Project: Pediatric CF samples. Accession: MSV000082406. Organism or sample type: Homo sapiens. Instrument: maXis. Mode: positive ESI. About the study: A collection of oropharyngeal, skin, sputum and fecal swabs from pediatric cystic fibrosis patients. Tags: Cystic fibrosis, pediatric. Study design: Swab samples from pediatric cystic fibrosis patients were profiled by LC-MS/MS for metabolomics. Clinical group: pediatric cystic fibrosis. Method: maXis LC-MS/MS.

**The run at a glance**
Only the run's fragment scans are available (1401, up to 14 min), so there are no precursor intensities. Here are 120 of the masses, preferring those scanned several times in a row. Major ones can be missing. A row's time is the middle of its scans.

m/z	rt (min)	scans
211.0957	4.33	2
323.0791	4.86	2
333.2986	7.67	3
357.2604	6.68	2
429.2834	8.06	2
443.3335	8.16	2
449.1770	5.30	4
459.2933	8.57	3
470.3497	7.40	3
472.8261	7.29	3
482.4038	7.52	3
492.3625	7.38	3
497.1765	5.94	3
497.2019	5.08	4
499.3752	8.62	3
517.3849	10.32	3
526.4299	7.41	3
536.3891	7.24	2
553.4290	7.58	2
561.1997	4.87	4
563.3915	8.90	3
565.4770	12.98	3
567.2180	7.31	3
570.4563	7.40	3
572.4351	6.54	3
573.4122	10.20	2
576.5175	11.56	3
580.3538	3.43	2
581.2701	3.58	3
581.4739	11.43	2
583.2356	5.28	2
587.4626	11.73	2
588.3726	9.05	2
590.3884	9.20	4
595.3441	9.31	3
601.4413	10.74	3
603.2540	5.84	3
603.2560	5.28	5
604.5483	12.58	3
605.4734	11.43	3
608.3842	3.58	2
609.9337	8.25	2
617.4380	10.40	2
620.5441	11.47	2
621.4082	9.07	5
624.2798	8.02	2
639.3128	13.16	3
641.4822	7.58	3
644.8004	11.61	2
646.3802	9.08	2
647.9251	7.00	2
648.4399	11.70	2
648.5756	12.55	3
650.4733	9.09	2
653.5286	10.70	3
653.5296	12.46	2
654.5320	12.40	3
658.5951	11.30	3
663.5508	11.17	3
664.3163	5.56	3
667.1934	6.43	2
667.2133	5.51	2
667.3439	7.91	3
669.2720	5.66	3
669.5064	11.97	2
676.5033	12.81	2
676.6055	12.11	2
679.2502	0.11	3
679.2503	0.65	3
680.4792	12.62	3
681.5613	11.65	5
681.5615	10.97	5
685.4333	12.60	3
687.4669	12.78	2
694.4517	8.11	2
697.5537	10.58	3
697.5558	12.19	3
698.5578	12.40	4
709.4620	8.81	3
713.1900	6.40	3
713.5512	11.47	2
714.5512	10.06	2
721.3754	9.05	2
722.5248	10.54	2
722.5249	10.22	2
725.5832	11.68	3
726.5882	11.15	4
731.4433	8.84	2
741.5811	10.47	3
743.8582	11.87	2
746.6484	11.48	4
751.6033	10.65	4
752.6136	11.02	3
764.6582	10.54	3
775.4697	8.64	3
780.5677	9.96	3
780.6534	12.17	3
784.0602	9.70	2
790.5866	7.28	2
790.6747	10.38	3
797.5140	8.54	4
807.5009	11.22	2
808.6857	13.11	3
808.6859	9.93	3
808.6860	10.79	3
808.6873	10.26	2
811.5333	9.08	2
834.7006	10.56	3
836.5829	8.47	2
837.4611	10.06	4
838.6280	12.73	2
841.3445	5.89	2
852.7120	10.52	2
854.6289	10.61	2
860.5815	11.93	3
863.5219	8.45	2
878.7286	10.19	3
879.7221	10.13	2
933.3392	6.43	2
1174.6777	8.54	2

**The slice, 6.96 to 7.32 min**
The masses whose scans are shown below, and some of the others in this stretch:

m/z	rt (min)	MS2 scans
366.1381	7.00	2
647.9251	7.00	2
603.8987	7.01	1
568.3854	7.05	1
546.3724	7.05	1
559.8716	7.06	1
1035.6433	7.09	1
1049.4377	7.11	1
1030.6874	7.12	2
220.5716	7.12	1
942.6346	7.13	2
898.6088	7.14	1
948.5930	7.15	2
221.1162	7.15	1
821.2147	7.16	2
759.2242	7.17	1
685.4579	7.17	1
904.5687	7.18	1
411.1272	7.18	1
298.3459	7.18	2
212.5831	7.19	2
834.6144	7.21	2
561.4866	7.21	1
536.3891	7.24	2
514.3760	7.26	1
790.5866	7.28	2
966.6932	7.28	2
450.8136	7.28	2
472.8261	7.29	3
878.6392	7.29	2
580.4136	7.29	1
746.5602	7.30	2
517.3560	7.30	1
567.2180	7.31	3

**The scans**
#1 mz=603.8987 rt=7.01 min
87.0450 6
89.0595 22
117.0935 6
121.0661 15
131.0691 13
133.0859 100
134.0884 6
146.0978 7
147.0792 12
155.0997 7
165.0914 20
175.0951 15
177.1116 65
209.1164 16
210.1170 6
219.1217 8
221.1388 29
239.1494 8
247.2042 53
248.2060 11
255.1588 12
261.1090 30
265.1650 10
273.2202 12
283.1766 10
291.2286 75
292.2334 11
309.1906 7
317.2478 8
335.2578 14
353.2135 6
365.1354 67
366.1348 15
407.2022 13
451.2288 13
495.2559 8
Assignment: Fragments with one fitting formula: 165.0914 C10H13O2+, 133.0859 C6H13O3+, 89.0595 C4H9O2+. Commonly read as 133.0859 (polyethylene glycol unit), 89.0595 (polyethylene glycol unit), though other structures fit.

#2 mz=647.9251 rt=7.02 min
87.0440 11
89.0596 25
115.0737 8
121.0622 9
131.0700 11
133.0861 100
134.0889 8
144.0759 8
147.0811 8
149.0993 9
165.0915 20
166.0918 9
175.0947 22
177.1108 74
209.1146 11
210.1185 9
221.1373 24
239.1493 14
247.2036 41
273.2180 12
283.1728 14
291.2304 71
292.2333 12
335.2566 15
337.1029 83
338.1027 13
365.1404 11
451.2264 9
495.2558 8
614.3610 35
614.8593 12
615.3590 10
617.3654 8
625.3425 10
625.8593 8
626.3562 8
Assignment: Fragments with one fitting formula: 144.0759 C5H10N3O2+, 133.0861 C6H13O3+, 131.0700 C6H11O3+, 89.0596 C4H9O2+, 87.0440 C4H7O2+. Commonly read as 133.0861 (polyethylene glycol unit), 89.0596 (polyethylene glycol unit), though other structures fit.

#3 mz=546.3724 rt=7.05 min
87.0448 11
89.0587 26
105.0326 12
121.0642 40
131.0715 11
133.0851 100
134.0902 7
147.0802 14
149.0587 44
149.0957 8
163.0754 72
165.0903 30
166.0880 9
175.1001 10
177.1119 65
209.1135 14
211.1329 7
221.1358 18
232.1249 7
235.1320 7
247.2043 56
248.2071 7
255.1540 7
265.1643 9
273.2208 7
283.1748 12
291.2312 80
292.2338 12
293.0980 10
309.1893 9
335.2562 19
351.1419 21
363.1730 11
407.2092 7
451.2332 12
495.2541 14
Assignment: Candidate ion formulas, none certain: C27H52N3O8+ 0.11. Fragments with one fitting formula: 149.0957 C10H13O+, 89.0587 C4H9O2+. Commonly read as 89.0587 (polyethylene glycol unit), though other structures fit.

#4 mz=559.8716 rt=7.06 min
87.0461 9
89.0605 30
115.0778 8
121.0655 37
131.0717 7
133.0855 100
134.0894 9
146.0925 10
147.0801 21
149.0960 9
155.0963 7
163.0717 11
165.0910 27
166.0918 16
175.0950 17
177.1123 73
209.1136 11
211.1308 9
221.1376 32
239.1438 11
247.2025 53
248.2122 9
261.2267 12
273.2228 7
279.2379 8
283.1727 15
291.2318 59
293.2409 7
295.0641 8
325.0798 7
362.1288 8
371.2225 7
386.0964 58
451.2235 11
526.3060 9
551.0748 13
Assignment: Fragments with one fitting formula: 165.0910 C10H13O2+, 149.0960 C10H13O+.

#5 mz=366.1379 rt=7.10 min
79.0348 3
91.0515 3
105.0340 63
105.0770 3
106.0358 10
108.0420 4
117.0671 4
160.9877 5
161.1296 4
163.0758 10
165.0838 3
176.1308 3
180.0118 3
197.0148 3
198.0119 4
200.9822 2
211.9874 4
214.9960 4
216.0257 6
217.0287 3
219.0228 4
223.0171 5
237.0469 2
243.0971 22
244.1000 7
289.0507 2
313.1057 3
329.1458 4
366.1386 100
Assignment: Tentative composition C14H24NO10+. Possibly formed in the source. Estimated probability 0.61.
Peaks:
  m/z 105.0340 C7H5O+
  m/z 163.0758 C10H11O2+
  m/z 366.1386 precursor

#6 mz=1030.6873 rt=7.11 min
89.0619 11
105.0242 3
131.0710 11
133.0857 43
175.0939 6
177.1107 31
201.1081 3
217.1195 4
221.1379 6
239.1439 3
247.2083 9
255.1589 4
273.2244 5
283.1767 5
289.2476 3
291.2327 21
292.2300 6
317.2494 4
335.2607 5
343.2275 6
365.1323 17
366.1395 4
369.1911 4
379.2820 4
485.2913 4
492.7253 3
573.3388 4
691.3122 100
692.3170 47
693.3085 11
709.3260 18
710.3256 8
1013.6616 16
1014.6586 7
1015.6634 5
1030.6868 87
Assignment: Tentative composition C51H100NO19+.

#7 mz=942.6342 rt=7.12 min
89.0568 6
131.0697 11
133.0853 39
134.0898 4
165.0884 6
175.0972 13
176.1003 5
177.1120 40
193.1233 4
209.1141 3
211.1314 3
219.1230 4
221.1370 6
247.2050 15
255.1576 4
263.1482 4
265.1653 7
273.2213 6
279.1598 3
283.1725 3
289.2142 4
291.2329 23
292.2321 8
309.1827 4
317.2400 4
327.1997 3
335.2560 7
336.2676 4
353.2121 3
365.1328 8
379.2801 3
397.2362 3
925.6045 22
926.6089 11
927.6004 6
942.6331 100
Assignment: Tentative composition C47H92NO17+. Estimated probability 0.51.
Ranked candidates for C47H88O17 [M+NH4]+:
  CCCCCCCCCc1ccc(OCCOCCOCCOCCOCCOCCOCCOCCOCCOCCOCCOCCOCCOCCOCCOCCO)cc1 (37%)
  something else (63%)
Peaks:
  m/z 131.0697 C6H11O3+
  m/z 133.0853 C6H13O3+
  m/z 177.1120 C8H17O4+
  m/z 211.1314 C12H19O3+
  m/z 219.1230 C10H19O5+
  m/z 221.1370 C10H21O5+
  m/z 247.2050 C17H27O+
  m/z 255.1576 C14H23O4+
  m/z 263.1482 C12H23O6+
  m/z 265.1653 C15H23NO3+•
  m/z 273.2213 C19H29O+
  m/z 289.2142 C19H29O2+
  m/z 309.1827 C21H25O2+
  m/z 327.1997 C14H31O8+
  m/z 335.2560 C21H35O3+
  m/z 336.2676 C24H34N+
  m/z 365.1328 C29H17+
  m/z 397.2362 C25H33O4+
  m/z 925.6045 C47H89O17+
  m/z 942.6331 precursor

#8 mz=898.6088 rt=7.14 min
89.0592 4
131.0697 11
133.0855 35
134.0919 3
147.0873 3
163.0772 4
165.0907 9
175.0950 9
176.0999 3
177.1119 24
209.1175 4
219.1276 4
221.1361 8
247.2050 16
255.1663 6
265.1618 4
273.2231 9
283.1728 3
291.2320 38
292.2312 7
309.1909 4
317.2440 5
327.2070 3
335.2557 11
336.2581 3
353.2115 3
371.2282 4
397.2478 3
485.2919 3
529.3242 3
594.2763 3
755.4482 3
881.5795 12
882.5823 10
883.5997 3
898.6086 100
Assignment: [M+NH4]+ of C45H84O16; best candidate, uncertain: CCCCCCCCCc1ccc(OCCOCCOCCOCCOCCOCCOCCOCCOCCOCCOCCOCCOCCOCCOCCO)cc1. This scan alone may not settle the call. Estimated probability 0.62.
Ranked candidates for C45H84O16 [M+NH4]+:
  CCCCCCCCCc1ccc(OCCOCCOCCOCCOCCOCCOCCOCCOCCOCCOCCOCCOCCOCCOCCO)cc1 (62%)
  something else (38%)
Peaks:
  m/z 89.0592 C4H9O2+
  m/z 131.0697 C6H11O3+
  m/z 133.0855 C6H13O3+
  m/z 165.0907 C10H13O2+
  m/z 175.0950 C8H15O4+
  m/z 177.1119 C8H17O4+
  m/z 209.1175 C12H17O3+
  m/z 247.2050 C17H27O+
  m/z 291.2320 C19H31O2+
  m/z 309.1909 C14H29O7+
  m/z 335.2557 C21H35O3+
  m/z 353.2115 C23H29O3+
  m/z 371.2282 C16H35O9+
  m/z 881.5795 C45H85O16+
  m/z 898.6086 precursor

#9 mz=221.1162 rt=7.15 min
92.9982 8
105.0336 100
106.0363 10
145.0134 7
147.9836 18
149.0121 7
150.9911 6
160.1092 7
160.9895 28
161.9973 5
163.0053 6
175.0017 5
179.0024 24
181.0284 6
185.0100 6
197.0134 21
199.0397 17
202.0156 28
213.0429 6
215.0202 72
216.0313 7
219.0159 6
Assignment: Likely formula C13H16O3 ([M+H]+, ion C13H17O3+). Much of the strong signal is not assigned to this ion.

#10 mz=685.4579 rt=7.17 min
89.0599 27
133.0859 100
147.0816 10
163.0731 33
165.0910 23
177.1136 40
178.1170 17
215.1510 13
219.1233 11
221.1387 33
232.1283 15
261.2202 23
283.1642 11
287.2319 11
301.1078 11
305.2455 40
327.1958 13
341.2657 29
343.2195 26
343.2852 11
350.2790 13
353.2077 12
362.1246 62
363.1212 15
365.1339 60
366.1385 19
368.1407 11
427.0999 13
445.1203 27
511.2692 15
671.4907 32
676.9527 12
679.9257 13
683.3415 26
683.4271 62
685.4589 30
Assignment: Fragments with one fitting formula: 165.0910 C10H13O2+, 133.0859 C6H13O3+, 89.0599 C4H9O2+. Commonly read as 133.0859 (polyethylene glycol unit), 89.0599 (polyethylene glycol unit), though other structures fit.

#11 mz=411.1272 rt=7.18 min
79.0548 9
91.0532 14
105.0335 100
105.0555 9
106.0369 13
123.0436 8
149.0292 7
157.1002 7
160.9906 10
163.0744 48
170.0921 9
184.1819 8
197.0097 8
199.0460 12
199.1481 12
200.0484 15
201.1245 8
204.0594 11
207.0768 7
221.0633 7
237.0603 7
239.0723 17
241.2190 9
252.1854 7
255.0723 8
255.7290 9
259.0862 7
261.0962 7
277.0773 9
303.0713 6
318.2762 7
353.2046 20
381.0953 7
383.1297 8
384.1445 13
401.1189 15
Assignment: Tentative composition C19H23O10+. Estimated probability 0.51.
Peaks:
  m/z 79.0548 C6H7+
  m/z 91.0532 C7H7+
  m/z 105.0335 C7H5O+
  m/z 123.0436 C7H7O2+
  m/z 157.1002 C12H13+
  m/z 163.0744 C10H11O2+
  m/z 199.1481 C15H19+
  m/z 237.0603 C8H13O8+
  m/z 261.0962 C11H17O7+
  m/z 303.0713 C12H15O9+

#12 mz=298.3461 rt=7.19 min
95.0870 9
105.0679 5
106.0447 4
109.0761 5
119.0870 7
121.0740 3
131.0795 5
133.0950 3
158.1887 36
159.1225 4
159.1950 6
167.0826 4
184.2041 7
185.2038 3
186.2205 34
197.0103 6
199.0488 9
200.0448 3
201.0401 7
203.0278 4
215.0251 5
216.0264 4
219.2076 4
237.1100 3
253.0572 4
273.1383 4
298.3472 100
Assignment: Tentative composition C20H44N+.

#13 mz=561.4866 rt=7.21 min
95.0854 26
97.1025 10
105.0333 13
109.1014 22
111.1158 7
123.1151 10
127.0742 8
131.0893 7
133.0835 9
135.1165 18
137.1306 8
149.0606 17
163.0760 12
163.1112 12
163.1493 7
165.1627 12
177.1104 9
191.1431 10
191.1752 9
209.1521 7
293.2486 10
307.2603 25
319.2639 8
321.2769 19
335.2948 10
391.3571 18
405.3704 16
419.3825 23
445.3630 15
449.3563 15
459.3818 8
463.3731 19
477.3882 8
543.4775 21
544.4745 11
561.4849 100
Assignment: Tentative composition C36H65O4+.

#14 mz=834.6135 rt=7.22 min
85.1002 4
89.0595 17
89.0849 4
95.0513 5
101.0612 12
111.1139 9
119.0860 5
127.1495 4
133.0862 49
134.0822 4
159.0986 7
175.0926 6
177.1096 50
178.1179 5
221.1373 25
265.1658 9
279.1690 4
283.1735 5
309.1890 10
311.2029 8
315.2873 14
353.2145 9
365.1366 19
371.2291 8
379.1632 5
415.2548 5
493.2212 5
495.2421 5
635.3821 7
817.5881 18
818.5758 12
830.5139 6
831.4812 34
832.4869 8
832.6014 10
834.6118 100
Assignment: Tentative composition C41H88NO15+. This scan alone may not settle the call.

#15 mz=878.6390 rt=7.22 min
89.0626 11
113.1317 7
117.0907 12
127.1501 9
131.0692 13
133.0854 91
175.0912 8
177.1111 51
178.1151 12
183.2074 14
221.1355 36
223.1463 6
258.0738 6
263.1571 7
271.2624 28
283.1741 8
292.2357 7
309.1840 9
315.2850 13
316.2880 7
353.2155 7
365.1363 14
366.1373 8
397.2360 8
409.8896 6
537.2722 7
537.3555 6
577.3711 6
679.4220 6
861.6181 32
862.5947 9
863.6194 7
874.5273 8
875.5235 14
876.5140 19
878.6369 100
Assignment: Likely formula C43H88O16 ([M+NH4]+, ion C43H92NO16+). This scan alone may not settle the call. Estimated probability 0.70.
Ranked candidates for C43H88O16 [M+NH4]+:
  CCCCCCCCCCCCCOCCOCCOCCOCCOCCOCCOCCOCCOCCOCCOCCOCCOCCOCCOCCO (24%)
  CC(C)CCCCCCCCCCOCCOCCOCCOCCOCCOCCOCCOCCOCCOCCOCCOCCOCCOCCOCCO (3%)
  something else (73%)
Peaks:
  m/z 113.1317 C8H17+
  m/z 117.0907 C6H13O2+
  m/z 131.0692 C6H11O3+
  m/z 133.0854 C6H13O3+
  m/z 177.1111 C8H17O4+
  m/z 271.2624 C17H35O2+
  m/z 283.1741 C12H27O7+
  m/z 309.1840 C21H25O2+
  m/z 353.2155 C16H33O8+
  m/z 366.1373 C14H24NO10+
  m/z 397.2360 C25H33O4+
  m/z 537.2722 C21H45O15+
  m/z 878.6369 precursor

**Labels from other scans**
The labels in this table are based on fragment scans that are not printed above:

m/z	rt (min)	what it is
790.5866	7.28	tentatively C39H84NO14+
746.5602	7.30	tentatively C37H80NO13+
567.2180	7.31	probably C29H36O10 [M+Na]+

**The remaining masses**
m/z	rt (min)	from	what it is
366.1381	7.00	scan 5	tentatively C14H24NO10+
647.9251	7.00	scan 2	not assigned
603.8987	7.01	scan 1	not assigned
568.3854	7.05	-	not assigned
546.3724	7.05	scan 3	not assigned
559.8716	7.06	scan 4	not assigned
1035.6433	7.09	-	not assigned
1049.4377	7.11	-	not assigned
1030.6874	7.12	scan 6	tentatively C51H100NO19+
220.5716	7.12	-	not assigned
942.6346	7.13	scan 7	tentatively C47H92NO17+
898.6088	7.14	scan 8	tentatively CCCCCCCCCc1ccc(OCCOCCOCCOCCOCCOCCOCCOCCOCCOCCOCCOCCOCCOCCOCCO)cc1, C45H84O16 [M+NH4]+, usually a lab contaminant
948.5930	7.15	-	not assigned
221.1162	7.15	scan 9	probably C13H16O3 [M+H]+ (the spectrum may be mixed)
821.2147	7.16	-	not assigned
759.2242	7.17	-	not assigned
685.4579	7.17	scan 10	not assigned
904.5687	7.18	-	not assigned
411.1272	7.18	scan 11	tentatively C19H23O10+
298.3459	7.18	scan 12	tentatively C20H44N+
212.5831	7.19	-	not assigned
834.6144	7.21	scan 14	tentatively C41H88NO15+
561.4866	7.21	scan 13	tentatively C36H65O4+
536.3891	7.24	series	likely an ethoxylated polymer, one of a series with steps of C2H4O
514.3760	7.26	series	likely an ethoxylated polymer, one of a series with steps of C2H4O
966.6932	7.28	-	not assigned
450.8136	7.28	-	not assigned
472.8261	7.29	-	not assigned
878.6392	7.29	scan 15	probably C43H88O16 [M+NH4]+
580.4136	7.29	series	likely an ethoxylated polymer, one of a series with steps of C2H4O
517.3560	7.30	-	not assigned